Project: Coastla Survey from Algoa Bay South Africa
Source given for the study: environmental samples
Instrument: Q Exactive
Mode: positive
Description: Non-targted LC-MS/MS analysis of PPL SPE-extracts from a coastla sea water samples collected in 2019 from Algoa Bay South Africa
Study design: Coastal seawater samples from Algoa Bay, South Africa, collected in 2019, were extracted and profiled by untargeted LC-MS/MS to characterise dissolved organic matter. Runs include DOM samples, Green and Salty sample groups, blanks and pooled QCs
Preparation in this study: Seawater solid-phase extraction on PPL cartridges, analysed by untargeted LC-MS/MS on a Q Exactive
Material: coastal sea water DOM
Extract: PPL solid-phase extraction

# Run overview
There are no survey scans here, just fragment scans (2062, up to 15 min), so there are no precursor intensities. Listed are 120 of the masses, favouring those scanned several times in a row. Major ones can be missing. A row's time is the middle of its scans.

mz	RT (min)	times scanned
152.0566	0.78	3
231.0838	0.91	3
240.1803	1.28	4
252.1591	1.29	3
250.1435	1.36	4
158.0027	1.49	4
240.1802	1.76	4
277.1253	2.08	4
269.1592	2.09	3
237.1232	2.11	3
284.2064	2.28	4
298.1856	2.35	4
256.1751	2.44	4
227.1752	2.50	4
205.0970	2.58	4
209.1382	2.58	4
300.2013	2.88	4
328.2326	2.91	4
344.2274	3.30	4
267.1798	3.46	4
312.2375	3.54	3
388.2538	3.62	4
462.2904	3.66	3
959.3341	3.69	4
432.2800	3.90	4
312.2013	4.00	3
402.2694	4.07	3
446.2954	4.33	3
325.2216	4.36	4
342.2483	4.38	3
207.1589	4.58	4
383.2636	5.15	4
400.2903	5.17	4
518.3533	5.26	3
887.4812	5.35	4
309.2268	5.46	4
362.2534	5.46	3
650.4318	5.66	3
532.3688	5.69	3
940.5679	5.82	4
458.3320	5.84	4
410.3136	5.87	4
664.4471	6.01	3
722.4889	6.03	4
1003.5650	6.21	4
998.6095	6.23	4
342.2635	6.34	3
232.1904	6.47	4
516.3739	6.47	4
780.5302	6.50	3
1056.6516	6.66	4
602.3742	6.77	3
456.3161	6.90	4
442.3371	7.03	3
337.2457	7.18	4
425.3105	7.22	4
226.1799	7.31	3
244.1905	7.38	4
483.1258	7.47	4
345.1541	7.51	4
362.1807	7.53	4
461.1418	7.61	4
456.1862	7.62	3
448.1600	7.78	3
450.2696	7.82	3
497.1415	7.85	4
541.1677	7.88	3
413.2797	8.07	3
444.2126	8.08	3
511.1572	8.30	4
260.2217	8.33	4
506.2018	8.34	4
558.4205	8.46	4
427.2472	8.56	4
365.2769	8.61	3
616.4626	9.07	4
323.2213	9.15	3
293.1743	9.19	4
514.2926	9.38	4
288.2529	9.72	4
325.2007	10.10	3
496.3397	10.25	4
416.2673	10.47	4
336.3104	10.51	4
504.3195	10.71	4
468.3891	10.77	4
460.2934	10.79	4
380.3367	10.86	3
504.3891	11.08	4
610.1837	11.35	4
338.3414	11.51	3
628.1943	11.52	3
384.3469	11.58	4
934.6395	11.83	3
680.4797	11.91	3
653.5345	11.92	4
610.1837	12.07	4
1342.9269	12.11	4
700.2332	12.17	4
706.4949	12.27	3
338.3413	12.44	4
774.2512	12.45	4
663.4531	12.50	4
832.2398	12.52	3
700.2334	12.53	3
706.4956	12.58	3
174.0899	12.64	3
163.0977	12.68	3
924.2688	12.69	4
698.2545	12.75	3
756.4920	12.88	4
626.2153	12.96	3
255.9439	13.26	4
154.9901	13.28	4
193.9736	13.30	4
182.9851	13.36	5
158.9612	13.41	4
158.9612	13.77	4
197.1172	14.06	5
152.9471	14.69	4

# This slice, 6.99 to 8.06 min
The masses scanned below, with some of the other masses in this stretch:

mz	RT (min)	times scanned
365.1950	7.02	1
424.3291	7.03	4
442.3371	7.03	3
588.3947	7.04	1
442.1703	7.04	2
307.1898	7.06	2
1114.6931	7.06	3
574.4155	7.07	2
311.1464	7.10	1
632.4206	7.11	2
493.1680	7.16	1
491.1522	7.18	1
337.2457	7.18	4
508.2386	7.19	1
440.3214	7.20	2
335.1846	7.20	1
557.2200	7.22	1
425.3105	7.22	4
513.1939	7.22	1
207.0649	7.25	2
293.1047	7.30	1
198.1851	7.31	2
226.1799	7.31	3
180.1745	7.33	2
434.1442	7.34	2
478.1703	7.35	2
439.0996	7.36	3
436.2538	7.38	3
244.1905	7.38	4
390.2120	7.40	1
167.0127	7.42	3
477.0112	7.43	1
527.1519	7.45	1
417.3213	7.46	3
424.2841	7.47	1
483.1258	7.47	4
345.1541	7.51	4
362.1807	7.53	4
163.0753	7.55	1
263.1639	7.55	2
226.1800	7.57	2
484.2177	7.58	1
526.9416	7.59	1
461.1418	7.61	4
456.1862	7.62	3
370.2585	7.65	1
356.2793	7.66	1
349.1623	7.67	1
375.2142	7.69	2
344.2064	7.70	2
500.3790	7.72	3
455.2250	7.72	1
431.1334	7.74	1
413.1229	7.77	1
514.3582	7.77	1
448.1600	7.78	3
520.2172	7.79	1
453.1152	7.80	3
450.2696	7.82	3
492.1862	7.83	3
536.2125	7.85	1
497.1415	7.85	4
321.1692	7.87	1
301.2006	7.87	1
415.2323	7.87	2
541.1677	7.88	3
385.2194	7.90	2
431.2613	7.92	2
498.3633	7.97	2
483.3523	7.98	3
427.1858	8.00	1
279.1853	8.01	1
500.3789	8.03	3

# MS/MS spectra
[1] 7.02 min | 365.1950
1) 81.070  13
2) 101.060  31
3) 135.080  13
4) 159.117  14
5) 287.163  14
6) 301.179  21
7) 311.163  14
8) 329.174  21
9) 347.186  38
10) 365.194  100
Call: Losses from the precursor: H2O to 347.186, 2 H2O to 329.174, CH2O2 + H2O to 301.179. Low-mass fragments fit 159.117 C12H15+, 135.080 C9H11O+, 101.060 C5H9O2+, 81.070 C6H9+. No formula scored well. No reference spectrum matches.

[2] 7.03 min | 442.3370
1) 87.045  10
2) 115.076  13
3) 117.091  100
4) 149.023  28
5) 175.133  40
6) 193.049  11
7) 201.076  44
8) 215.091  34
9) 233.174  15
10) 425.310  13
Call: [M+NH4]+ of C21H44O8; best candidate, uncertain: PPG (7), CC(O)COC(C)COC(C)COC(C)COC(C)COC(C)COC(C)CO.
Annotated peaks: m/z 87.045 C4H7O2+; m/z 115.076 C6H11O2+; m/z 117.091 C6H13O2+; m/z 175.133 C9H19O3+; m/z 201.076 C9H13O5+; m/z 215.091 C10H15O5+; m/z 233.174 C12H25O4+
Chance of each structure for C21H44O8 [M+NH4]+: 70% PPG (7), CC(O)COC(C)COC(C)COC(C)COC(C)COC(C)COC(C)CO; 4% CC(O)COCC(C)OCC(C)OCC(C)OCC(C)OCC(C)OCC(C)O; 26% something else

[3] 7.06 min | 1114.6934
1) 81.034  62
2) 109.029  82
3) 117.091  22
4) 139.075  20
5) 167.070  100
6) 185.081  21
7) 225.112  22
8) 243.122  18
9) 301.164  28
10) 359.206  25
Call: Low-mass fragments fit 117.091 C6H13O2+, 109.029 C6H5O2+, 81.034 C5H5O+. No formula scored well. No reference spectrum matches.

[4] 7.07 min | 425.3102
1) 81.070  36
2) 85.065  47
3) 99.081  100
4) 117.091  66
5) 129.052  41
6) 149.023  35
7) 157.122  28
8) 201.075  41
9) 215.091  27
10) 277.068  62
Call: Likely formula C21H44O8 ([M+H]+, ion C21H45O8+).
Annotated peaks: m/z 81.070 C6H9+; m/z 85.065 C5H9O+; m/z 99.081 C6H11O+; m/z 117.091 C6H13O2+; m/z 157.122 C9H17O2+; m/z 201.075 C9H13O5+; m/z 215.091 C10H15O5+

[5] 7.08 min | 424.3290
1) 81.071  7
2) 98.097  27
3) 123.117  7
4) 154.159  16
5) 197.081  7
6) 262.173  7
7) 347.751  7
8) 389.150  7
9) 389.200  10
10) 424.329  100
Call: Low-mass fragments fit 154.159 C10H20N+, 123.117 C9H15+, 98.097 C6H12N+, 81.071 C6H9+. No formula scored well. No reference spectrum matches.

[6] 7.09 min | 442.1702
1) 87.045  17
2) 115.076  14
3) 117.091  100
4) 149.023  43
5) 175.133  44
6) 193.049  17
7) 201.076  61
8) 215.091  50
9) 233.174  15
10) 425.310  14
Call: Likely formula C20H24O10 ([M+NH4]+, ion C20H28NO10+).
Annotated peaks: m/z 87.045 C4H7O2+; m/z 115.076 C6H11O2+; m/z 117.091 C6H13O2+; m/z 149.023 C8H5O3+; m/z 175.133 C9H19O3+; m/z 193.049 C10H9O4+; m/z 201.076 C9H13O5+; m/z 215.091 C10H15O5+

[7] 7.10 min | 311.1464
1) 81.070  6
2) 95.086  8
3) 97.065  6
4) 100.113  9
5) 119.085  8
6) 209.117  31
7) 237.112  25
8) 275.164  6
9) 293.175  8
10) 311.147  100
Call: Tentative composition C14H24NaO6+. This ion alone may not settle the call.
Annotated peaks: m/z 81.070 C6H9+; m/z 95.086 C7H11+; m/z 97.065 C6H9O+; m/z 119.085 C9H11+; m/z 209.117 C12H17O3+; m/z 237.112 C13H17O4+; m/z 311.147 precursor

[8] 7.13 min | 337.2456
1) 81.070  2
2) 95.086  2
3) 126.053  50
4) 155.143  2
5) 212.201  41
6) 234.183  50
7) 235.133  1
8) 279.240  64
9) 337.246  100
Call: Tentative composition C17H34N2NaO3+.
Annotated peaks: m/z 126.053 C4H9NNaO2+; m/z 212.201 C13H26NO+ loss of C4H8NNaO2; m/z 234.183 C13H25NNaO+ loss of C4H9NO2; m/z 279.240 C15H32N2NaO+ loss of C2H2O2; m/z 337.246 precursor
Chance of each structure for C17H34N2O3 [M+Na]+: 17% 2-[3-(decanoylamino)propyl-dimethylazaniumyl]acetate, CCCCCCCCCC(=O)NCCC[N+](C)(C)CC(=O)[O-]; 5% CCCCCCCCCCC(=O)NCCN(CC)CC(=O)O (in silico); 78% something else

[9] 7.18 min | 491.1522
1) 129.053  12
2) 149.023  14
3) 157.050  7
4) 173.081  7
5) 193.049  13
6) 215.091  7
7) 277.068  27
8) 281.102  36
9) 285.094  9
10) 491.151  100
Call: Low-mass fragments fit 157.050 C7H9O4+. No formula scored well. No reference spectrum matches.

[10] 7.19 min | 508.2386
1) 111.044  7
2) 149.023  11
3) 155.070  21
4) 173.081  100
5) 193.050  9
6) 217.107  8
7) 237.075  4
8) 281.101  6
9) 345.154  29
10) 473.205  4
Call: Likely formula C22H34O12 ([M+NH4]+, ion C22H38NO12+).
Annotated peaks: m/z 111.044 C6H7O2+; m/z 149.023 C8H5O3+; m/z 155.070 C8H11O3+; m/z 173.081 C8H13O4+; m/z 193.050 C10H9O4+; m/z 217.107 C10H17O5+; m/z 345.154 C16H25O8+ loss of C6H13NO4
Chance of each structure for C22H34O12 [M+NH4]+: 19% O=C(O)CCCCC(=O)OCCOC(=O)CCCCC(=O)OCCOC(=O)CCCCC(=O)O (in silico); 3% bis[2-[2-(4-oxobutanoyloxy)ethoxy]ethyl] hexanedioate, O=CCCC(=O)OCCOCCOC(=O)CCCCC(=O)OCCOCCOC(=O)CCC=O; 78% something else

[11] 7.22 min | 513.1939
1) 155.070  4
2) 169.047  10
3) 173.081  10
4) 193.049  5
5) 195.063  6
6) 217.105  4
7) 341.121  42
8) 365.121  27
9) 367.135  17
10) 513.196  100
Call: Comes out with scan 10, and the two masses fit one molecule, C22H34O12, as [M+NH4]+ there and [M+Na]+ here. The ion is then C22H34NaO12+.
Annotated peaks: m/z 155.070 C8H11O3+; m/z 169.047 C6H10NaO4+; m/z 173.081 C8H13O4+; m/z 193.049 C10H9O4+; m/z 195.063 C8H12NaO4+; m/z 217.105 C8H18NaO5+; m/z 341.121 C14H22NaO8+ loss of C8H12O4; m/z 365.121 C16H22NaO8+ loss of C6H12O4; m/z 513.196 precursor

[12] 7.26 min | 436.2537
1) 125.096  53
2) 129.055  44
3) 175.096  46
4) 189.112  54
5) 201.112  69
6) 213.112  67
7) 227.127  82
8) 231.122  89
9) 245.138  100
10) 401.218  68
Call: Tentative composition C20H38NO9+.
Annotated peaks: m/z 125.096 C8H13O+; m/z 129.055 C6H9O3+; m/z 175.096 C8H15O4+; m/z 189.112 C9H17O4+; m/z 201.112 C10H17O4+; m/z 213.112 C11H17O4+; m/z 227.127 C12H19O4+; m/z 231.122 C11H19O5+; m/z 245.138 C12H21O5+ loss of C8H17NO4; m/z 401.218 C20H33O8+ loss of H2O + NH3

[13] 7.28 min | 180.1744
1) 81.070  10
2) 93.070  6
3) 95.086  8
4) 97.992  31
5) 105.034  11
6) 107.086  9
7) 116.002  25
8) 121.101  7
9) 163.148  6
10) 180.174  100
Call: Tentative composition C12H22N+. This scan alone may not settle the call.
Annotated peaks: m/z 81.070 C6H9+ loss of C6H13N; m/z 93.070 C7H9+ loss of C5H13N; m/z 95.086 C7H11+ loss of C5H11N; m/z 107.086 C8H11+ loss of C4H11N; m/z 121.101 C9H13+ loss of C3H9N; m/z 163.148 C12H19+ loss of NH3; m/z 180.174 precursor

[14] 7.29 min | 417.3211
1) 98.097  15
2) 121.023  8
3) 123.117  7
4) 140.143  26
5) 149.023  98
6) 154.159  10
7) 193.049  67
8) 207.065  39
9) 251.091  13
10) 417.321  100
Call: Low-mass fragments fit 154.159 C10H20N+, 149.023 C8H5O3+, 140.143 C9H18N+, 123.117 C9H15+, 98.097 C6H12N+. Often a marker: 149.023 (phthalate); isomers are possible. No formula scored well. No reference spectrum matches.

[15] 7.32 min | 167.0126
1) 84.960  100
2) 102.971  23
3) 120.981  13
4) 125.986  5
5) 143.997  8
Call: Likely inorganic or metal-containing ion.

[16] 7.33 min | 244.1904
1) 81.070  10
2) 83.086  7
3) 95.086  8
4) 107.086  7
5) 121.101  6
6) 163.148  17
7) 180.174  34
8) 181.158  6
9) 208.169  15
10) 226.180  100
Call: Likely formula C13H25NO3 ([M+H]+, ion C13H26NO3+).

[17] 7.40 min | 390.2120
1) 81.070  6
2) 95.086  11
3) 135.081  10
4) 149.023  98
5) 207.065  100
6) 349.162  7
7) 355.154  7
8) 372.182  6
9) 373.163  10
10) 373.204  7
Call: Tentative composition C18H32NO8+. This ion alone may not settle the call.
Annotated peaks: m/z 81.070 C6H9+; m/z 95.086 C7H11+; m/z 135.081 C9H11O+; m/z 149.023 C8H5O3+; m/z 207.065 C11H11O4+

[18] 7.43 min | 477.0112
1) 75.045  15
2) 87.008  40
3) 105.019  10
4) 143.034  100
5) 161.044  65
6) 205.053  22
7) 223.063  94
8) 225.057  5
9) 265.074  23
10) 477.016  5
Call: Low-mass fragments fit 105.019 C3H5O4+, 87.008 C3H3O3+, 75.045 C3H7O2+. No formula scored well. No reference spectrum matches.

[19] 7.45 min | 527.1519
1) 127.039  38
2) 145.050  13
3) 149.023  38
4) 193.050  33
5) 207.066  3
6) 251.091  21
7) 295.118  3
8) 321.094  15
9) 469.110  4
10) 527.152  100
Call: Low-mass fragments fit 149.023 C8H5O3+, 127.039 C6H7O3+. Often a marker: 149.023 (phthalate); isomers are possible. No formula scored well. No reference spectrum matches.

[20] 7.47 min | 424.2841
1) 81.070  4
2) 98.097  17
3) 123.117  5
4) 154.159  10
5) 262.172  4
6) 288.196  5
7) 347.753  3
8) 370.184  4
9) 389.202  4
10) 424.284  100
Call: Tentative composition C27H38NO3+.
Annotated peaks: m/z 81.070 C6H9+; m/z 98.097 C6H12N+; m/z 123.117 C9H15+; m/z 154.159 C10H20N+; m/z 262.172 C20H22+•; m/z 288.196 C18H26NO2+ loss of C9H12O; m/z 424.284 precursor

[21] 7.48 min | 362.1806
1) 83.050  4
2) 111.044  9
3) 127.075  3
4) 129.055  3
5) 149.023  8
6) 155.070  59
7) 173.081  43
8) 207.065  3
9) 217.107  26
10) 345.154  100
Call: [M+NH4]+ of C16H24O8; best candidate, uncertain: 1,4,11,14-tetraoxacycloicosane-5,10,15,20-tetrone, O=C1CCCCC(=O)OCCOC(=O)CCCCC(=O)OCCO1.
Annotated peaks: m/z 83.050 C5H7O+; m/z 111.044 C6H7O2+; m/z 149.023 C8H5O3+; m/z 155.070 C8H11O3+; m/z 173.081 C8H13O4+ loss of C8H15NO4; m/z 217.107 C10H17O5+ loss of C6H11NO3; m/z 345.154 C16H25O8+ loss of NH3
Chance of each structure for C16H24O8 [M+NH4]+: 54% 1,4,11,14-tetraoxacycloicosane-5,10,15,20-tetrone, O=C1CCCCC(=O)OCCOC(=O)CCCCC(=O)OCCO1; 3% 1,6,11,16-tetraoxacycloicosane-2,5,12,15-tetrone, O=C1CCC(=O)OCCCCOC(=O)CCC(=O)OCCCCO1; 43% something else

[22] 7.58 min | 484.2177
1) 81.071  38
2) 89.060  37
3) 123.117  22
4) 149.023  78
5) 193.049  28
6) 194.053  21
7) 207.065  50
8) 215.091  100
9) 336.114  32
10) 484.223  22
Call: Low-mass fragments fit 149.023 C8H5O3+, 123.117 C9H15+, 89.060 C4H9O2+, 81.071 C6H9+. Often a marker: 149.023 (phthalate), 89.060 (polyethylene glycol unit); isomers are possible. No formula scored well. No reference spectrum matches.

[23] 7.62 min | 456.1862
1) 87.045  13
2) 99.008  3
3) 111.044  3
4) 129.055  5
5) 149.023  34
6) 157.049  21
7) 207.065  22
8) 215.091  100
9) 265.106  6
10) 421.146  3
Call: Ion formula C21H30NO10+; adduct and structure open.
Annotated peaks: m/z 87.045 C4H7O2+; m/z 129.055 C6H9O3+; m/z 149.023 C8H5O3+; m/z 157.049 C7H9O4+; m/z 207.065 C11H11O4+; m/z 215.091 C10H15O5+

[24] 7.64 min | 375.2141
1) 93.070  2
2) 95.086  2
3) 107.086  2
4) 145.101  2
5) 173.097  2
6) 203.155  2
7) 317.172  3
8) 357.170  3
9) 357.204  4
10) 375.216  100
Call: Likely formula C20H32O5 ([M+Na]+, ion C20H32NaO5+).
Annotated peaks: m/z 93.070 C7H9+; m/z 95.086 C7H11+; m/z 107.086 C8H11+; m/z 145.101 C11H13+; m/z 173.097 C12H13O+; m/z 357.204 C20H30NaO4+ loss of H2O; m/z 375.216 precursor
Chance of each structure for C20H32O5 [M+Na]+: 17% Thromboxane A2, CCCCCC(O)C=CC1OC2CC(O2)C1CC=CCCCC(=O)O; 83% something else

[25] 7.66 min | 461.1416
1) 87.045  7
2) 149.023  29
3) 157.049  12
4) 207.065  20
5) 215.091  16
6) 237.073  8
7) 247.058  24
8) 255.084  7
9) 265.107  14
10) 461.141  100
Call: Likely formula C21H26O10 ([M+Na]+, ion C21H26NaO10+).
Annotated peaks: m/z 87.045 C4H7O2+; m/z 149.023 C8H5O3+; m/z 157.049 C7H9O4+; m/z 207.065 C11H11O4+; m/z 215.091 C10H15O5+; m/z 237.073 C10H14NaO5+; m/z 247.058 C11H12NaO5+; m/z 255.084 C10H16NaO6+; m/z 265.107 C14H17O5+ loss of C7H9NaO5; m/z 461.141 precursor

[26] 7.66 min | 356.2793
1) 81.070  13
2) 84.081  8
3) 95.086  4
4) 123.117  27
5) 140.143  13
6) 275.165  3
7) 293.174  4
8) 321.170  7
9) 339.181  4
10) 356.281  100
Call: Likely formula C20H37NO4 ([M+H]+, ion C20H38NO4+).
Annotated peaks: m/z 81.070 C6H9+; m/z 84.081 C5H10N+; m/z 95.086 C7H11+; m/z 123.117 C9H15+; m/z 140.143 C9H18N+; m/z 356.281 precursor

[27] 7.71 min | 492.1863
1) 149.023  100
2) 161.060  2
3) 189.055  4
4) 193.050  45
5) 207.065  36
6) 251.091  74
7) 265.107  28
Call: Likely formula C24H26O10 ([M+NH4]+, ion C24H30NO10+).
Annotated peaks: m/z 149.023 C8H5O3+; m/z 189.055 C11H9O3+; m/z 193.050 C10H9O4+; m/z 207.065 C11H11O4+; m/z 251.091 C13H15O5+; m/z 265.107 C14H17O5+

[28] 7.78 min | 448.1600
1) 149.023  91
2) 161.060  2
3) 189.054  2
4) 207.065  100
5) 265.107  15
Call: Likely formula C22H22O9 ([M+NH4]+, ion C22H26NO9+).
Annotated peaks: m/z 149.023 C8H5O3+; m/z 207.065 C11H11O4+; m/z 265.107 C14H17O5+ loss of C8H9NO4

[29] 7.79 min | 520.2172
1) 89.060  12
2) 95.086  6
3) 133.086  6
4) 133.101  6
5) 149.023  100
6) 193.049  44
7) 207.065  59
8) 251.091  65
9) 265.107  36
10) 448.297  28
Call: Tentative composition C26H34NO10+.
Annotated peaks: m/z 89.060 C4H9O2+; m/z 95.086 C7H11+; m/z 133.086 C6H13O3+; m/z 133.101 C10H13+; m/z 149.023 C8H5O3+; m/z 193.049 C10H9O4+; m/z 207.065 C11H11O4+; m/z 265.107 C14H17O5+

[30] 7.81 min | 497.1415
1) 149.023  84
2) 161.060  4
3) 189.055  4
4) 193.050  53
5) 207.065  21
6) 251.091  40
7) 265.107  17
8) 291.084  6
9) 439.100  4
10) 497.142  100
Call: Comes out with scan 27, and the two masses fit one molecule, C24H26O10, as [M+NH4]+ there and [M+Na]+ here. So this ion is probably C24H26NaO10+.
Annotated peaks: m/z 149.023 C8H5O3+; m/z 161.060 C10H9O2+; m/z 189.055 C11H9O3+; m/z 193.050 C10H9O4+; m/z 207.065 C11H11O4+; m/z 251.091 C13H15O5+; m/z 265.107 C14H17O5+; m/z 291.084 C13H16NaO6+; m/z 439.100 C21H20NaO9+ loss of C3H6O; m/z 497.142 precursor

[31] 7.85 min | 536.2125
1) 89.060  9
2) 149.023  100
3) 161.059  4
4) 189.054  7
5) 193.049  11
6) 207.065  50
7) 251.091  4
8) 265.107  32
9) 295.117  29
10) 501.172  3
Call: Likely formula C26H30O11 ([M+NH4]+, ion C26H34NO11+).
Annotated peaks: m/z 89.060 C4H9O2+; m/z 149.023 C8H5O3+; m/z 189.054 C11H9O3+; m/z 193.049 C10H9O4+; m/z 207.065 C11H11O4+; m/z 251.091 C13H15O5+; m/z 265.107 C14H17O5+

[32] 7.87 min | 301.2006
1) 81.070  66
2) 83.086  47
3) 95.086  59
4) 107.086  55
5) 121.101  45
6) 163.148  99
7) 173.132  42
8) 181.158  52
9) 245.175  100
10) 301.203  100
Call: Low-mass fragments fit 163.148 C12H19+, 121.101 C9H13+, 107.086 C8H11+, 95.086 C7H11+, 83.086 C6H11+, 81.070 C6H9+. No formula scored well. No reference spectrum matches.

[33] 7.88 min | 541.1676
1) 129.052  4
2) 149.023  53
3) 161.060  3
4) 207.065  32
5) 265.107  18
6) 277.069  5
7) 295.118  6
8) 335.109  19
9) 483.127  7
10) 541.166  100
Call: Appears at about the same time as scan 31, and together they fit one molecule, C26H30O11, as [M+NH4]+ there and [M+Na]+ here. Without that clue: Low-mass fragments fit 149.023 C8H5O3+. Often a marker: 149.023 (phthalate); isomers are possible. No formula scored well. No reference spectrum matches.

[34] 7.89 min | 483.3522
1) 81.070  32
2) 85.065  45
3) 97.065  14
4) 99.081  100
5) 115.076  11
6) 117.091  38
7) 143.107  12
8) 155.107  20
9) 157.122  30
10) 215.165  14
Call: Likely formula C24H50O9 ([M+H]+, ion C24H51O9+).
Annotated peaks: m/z 81.070 C6H9+; m/z 85.065 C5H9O+; m/z 97.065 C6H9O+; m/z 99.081 C6H11O+; m/z 115.076 C6H11O2+; m/z 117.091 C6H13O2+; m/z 143.107 C8H15O2+; m/z 155.107 C9H15O2+; m/z 157.122 C9H17O2+; m/z 215.165 C12H23O3+
Chance of each structure for C24H50O9 [M+H]+: 10% PPG (8), CC(O)COC(C)COC(C)COC(C)COC(C)COC(C)COC(C)COC(C)CO; 4% OCCCOCCCOCCCOCCCOCCCOCCCOCCCOCCCO; 86% something else

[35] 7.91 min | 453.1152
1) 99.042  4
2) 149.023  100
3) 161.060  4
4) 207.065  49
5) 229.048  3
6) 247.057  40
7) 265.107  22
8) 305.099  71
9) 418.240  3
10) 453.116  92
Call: Appears at about the same time as scan 28, and the two masses fit one molecule, C22H22O9, as [M+NH4]+ there and [M+Na]+ here. So this ion is probably C22H22NaO9+.
Annotated peaks: m/z 149.023 C8H5O3+; m/z 207.065 C11H11O4+; m/z 247.057 C11H12NaO5+; m/z 265.107 C14H17O5+ loss of C8H5NaO4; m/z 453.116 precursor

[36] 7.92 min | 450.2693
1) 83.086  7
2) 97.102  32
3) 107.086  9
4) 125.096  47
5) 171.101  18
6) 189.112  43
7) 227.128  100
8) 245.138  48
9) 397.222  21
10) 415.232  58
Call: Tentative composition C21H40NO9+.
Annotated peaks: m/z 83.086 C6H11+; m/z 97.102 C7H13+; m/z 107.086 C8H11+; m/z 125.096 C8H13O+; m/z 171.101 C9H15O3+; m/z 189.112 C9H17O4+; m/z 227.128 C12H19O4+; m/z 245.138 C12H21O5+; m/z 397.222 C21H33O7+ loss of 2 H2O + NH3; m/z 415.232 C21H35O8+ loss of H2O + NH3

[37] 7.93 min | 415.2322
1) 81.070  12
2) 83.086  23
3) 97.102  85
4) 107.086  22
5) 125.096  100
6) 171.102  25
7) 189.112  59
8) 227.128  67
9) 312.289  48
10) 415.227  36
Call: Ion formula C21H35O8+; adduct and structure open.
Annotated peaks: m/z 81.070 C6H9+; m/z 83.086 C6H11+; m/z 97.102 C7H13+; m/z 107.086 C8H11+; m/z 125.096 C8H13O+; m/z 171.102 C9H15O3+; m/z 189.112 C9H17O4+; m/z 227.128 C12H19O4+ loss of C9H16O4

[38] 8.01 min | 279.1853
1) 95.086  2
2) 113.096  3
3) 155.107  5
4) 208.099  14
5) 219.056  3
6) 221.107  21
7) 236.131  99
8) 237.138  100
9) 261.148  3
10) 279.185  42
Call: Likely formula C19H22N2 ([M+H]+, ion C19H23N2+).
Annotated peaks: m/z 208.099 C14H12N2+•; m/z 221.107 C15H13N2+ loss of C4H10; m/z 236.131 C16H16N2+•; m/z 237.138 C16H17N2+ loss of C3H6; m/z 279.185 precursor
Chance of each structure for C19H22N2 [M+H]+: 10% CCN(c1ccc(-c2cc3ccccc3[nH]2)cc1)C(C)C (in silico); 90% something else

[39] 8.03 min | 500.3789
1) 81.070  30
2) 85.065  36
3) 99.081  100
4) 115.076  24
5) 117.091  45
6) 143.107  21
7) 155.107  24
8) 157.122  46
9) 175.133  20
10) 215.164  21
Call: Elutes with scan 34, and together they fit one molecule, C24H50O9, as [M+H]+ there and [M+NH4]+ here. Tentatively PPG (8), CC(O)COC(C)COC(C)COC(C)COC(C)COC(C)COC(C)COC(C)CO or a related isomer (C24H50O9, [M+NH4]+).
Annotated peaks: m/z 81.070 C6H9+; m/z 85.065 C5H9O+; m/z 99.081 C6H11O+; m/z 115.076 C6H11O2+; m/z 117.091 C6H13O2+; m/z 143.107 C8H15O2+; m/z 155.107 C9H15O2+; m/z 157.122 C9H17O2+; m/z 175.133 C9H19O3+; m/z 215.164 C12H23O3+
Chance of each structure for C24H50O9 [M+NH4]+: 14% PPG (8), CC(O)COC(C)COC(C)COC(C)COC(C)COC(C)COC(C)COC(C)CO; 6% OCCCOCCCOCCCOCCCOCCCOCCCOCCCOCCCO; 80% something else

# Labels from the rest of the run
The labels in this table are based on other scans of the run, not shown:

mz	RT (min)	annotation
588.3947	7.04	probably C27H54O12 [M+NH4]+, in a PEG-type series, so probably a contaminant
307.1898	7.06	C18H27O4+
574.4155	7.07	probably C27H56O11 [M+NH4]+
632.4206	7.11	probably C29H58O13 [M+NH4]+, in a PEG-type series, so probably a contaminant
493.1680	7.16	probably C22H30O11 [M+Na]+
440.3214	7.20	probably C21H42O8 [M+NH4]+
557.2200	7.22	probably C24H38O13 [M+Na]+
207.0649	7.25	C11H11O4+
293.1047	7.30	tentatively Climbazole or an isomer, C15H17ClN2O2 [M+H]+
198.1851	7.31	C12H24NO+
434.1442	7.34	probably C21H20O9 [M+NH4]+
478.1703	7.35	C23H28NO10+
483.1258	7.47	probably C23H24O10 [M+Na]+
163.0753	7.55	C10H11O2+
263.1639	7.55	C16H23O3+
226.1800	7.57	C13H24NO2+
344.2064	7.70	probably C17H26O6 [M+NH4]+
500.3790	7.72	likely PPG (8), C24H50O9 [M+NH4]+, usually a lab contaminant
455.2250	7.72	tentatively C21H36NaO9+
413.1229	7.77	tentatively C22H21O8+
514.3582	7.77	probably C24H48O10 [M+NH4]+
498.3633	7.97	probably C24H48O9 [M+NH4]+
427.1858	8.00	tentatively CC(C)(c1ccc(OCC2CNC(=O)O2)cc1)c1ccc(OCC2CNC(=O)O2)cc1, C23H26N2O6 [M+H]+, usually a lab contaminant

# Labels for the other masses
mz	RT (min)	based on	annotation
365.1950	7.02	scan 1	unassigned
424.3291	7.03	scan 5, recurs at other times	unassigned (perhaps background, or a peak's tail)
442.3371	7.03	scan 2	tentatively PPG (7), C21H44O8 [M+NH4]+, usually a lab contaminant
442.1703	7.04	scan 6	probably C20H24O10 [M+NH4]+
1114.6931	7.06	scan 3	unassigned
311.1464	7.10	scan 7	tentatively C14H24NaO6+
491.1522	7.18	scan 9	unassigned
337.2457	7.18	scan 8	tentatively C17H34N2NaO3+
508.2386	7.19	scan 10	probably C22H34O12 [M+NH4]+
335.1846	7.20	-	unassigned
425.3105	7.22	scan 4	probably C21H44O8 [M+H]+
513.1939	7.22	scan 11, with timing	probably [M+Na]+ of the molecule that gives 508.2386 (C22H34O12)
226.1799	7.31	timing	probably [M+H-H2O]+ of the molecule that gives 244.1905 (C13H25NO3)
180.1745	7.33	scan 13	tentatively C12H22N+
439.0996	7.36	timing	probably [M+Na]+ of the molecule that gives 434.1442 (C21H20O9)
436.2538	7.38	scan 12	tentatively C20H38NO9+
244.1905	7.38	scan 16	probably C13H25NO3 [M+H]+
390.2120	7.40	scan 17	tentatively C18H32NO8+
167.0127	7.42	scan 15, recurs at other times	probably an inorganic or metal-containing ion (perhaps background, or a peak's tail)
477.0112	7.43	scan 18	unassigned
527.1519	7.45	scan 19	unassigned
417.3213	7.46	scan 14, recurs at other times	unassigned (perhaps background, or a peak's tail)
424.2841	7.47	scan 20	tentatively C27H38NO3+
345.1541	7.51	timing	probably [M+H]+ of the molecule that gives 362.1807 (C16H24O8), usually a lab contaminant
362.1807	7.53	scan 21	tentatively 1,4,11,14-tetraoxacycloicosane-5,10,15,20-tetrone, C16H24O8 [M+NH4]+, usually a lab contaminant
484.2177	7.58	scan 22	unassigned
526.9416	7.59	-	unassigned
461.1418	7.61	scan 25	probably C21H26O10 [M+Na]+
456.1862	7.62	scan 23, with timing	probably [M+NH4]+ of the molecule that gives 461.1418 (C21H26O10)
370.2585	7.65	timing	probably [M+NH4]+ of the molecule that gives 375.2142 (C20H32O5)
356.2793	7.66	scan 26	probably C20H37NO4 [M+H]+
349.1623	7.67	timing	probably [M+Na]+ of the molecule that gives 344.2064 (C17H26O6)
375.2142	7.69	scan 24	probably C20H32O5 [M+Na]+
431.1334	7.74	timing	probably [M+H]+ of the molecule that gives 448.1600 (C22H22O9)
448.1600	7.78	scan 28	probably C22H22O9 [M+NH4]+
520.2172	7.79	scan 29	tentatively C26H34NO10+
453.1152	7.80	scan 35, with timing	probably [M+Na]+ of the molecule that gives 448.1600 (C22H22O9)
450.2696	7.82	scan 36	tentatively C21H40NO9+
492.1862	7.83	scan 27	probably C24H26O10 [M+NH4]+
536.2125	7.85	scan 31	probably C26H30O11 [M+NH4]+
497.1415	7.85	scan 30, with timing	probably [M+Na]+ of the molecule that gives 492.1862 (C24H26O10)
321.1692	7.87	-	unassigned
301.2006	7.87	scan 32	unassigned
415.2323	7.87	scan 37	C21H35O8+
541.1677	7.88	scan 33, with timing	probably [M+Na]+ of the molecule that gives 536.2125 (C26H30O11)
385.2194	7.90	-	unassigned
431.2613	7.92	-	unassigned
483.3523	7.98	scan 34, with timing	probably [M+H]+ of the molecule that gives 500.3789 (tentatively PPG (8) or an isomer), usually a lab contaminant
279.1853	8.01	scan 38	probably C19H22N2 [M+H]+
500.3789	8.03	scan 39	tentatively PPG (8) or an isomer, C24H50O9 [M+NH4]+, usually a lab contaminant

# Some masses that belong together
- At 7.19 min, 2 masses probably come from one molecule, C22H34O12: 508.2386 [M+NH4]+ and 513.1939 [M+Na]+.
- At 7.34 min, 2 masses probably come from one molecule, C21H20O9: 434.1442 [M+NH4]+ and 439.0996 [M+Na]+.
- At 7.38 min, 2 masses probably come from one molecule, C13H25NO3: 244.1905 [M+H]+ and 226.1799 [M+H-H2O]+.
- At 7.53 min, 2 masses probably come from one molecule, tentatively 1,4,11,14-tetraoxacycloicosane-5,10,15,20-tetrone (C16H24O8), usually a lab contaminant: 362.1807 [M+NH4]+ and 345.1541 [M+H]+.
- At 7.61 min, 2 masses probably come from one molecule, C21H26O10: 461.1418 [M+Na]+ and 456.1862 [M+NH4]+.
- At 7.69 min, 2 masses probably come from one molecule, C20H32O5: 375.2142 [M+Na]+ and 370.2585 [M+NH4]+.
- At 7.70 min, 2 masses probably come from one molecule, C17H26O6: 344.2064 [M+NH4]+ and 349.1623 [M+Na]+.
- At 7.78 min, 3 masses probably come from one molecule, C22H22O9: 448.1600 [M+NH4]+, 431.1334 [M+H]+ and 453.1152 [M+Na]+.
- At 7.83 min, 2 masses probably come from one molecule, C24H26O10: 492.1862 [M+NH4]+ and 497.1415 [M+Na]+.
- At 7.85 min, 2 masses probably come from one molecule, C26H30O11: 536.2125 [M+NH4]+ and 541.1677 [M+Na]+.
- At 8.03 min, 2 masses probably come from one molecule, tentatively PPG (8) or an isomer (C24H50O9), usually a lab contaminant: 500.3789 [M+NH4]+ and 483.3523 [M+H]+.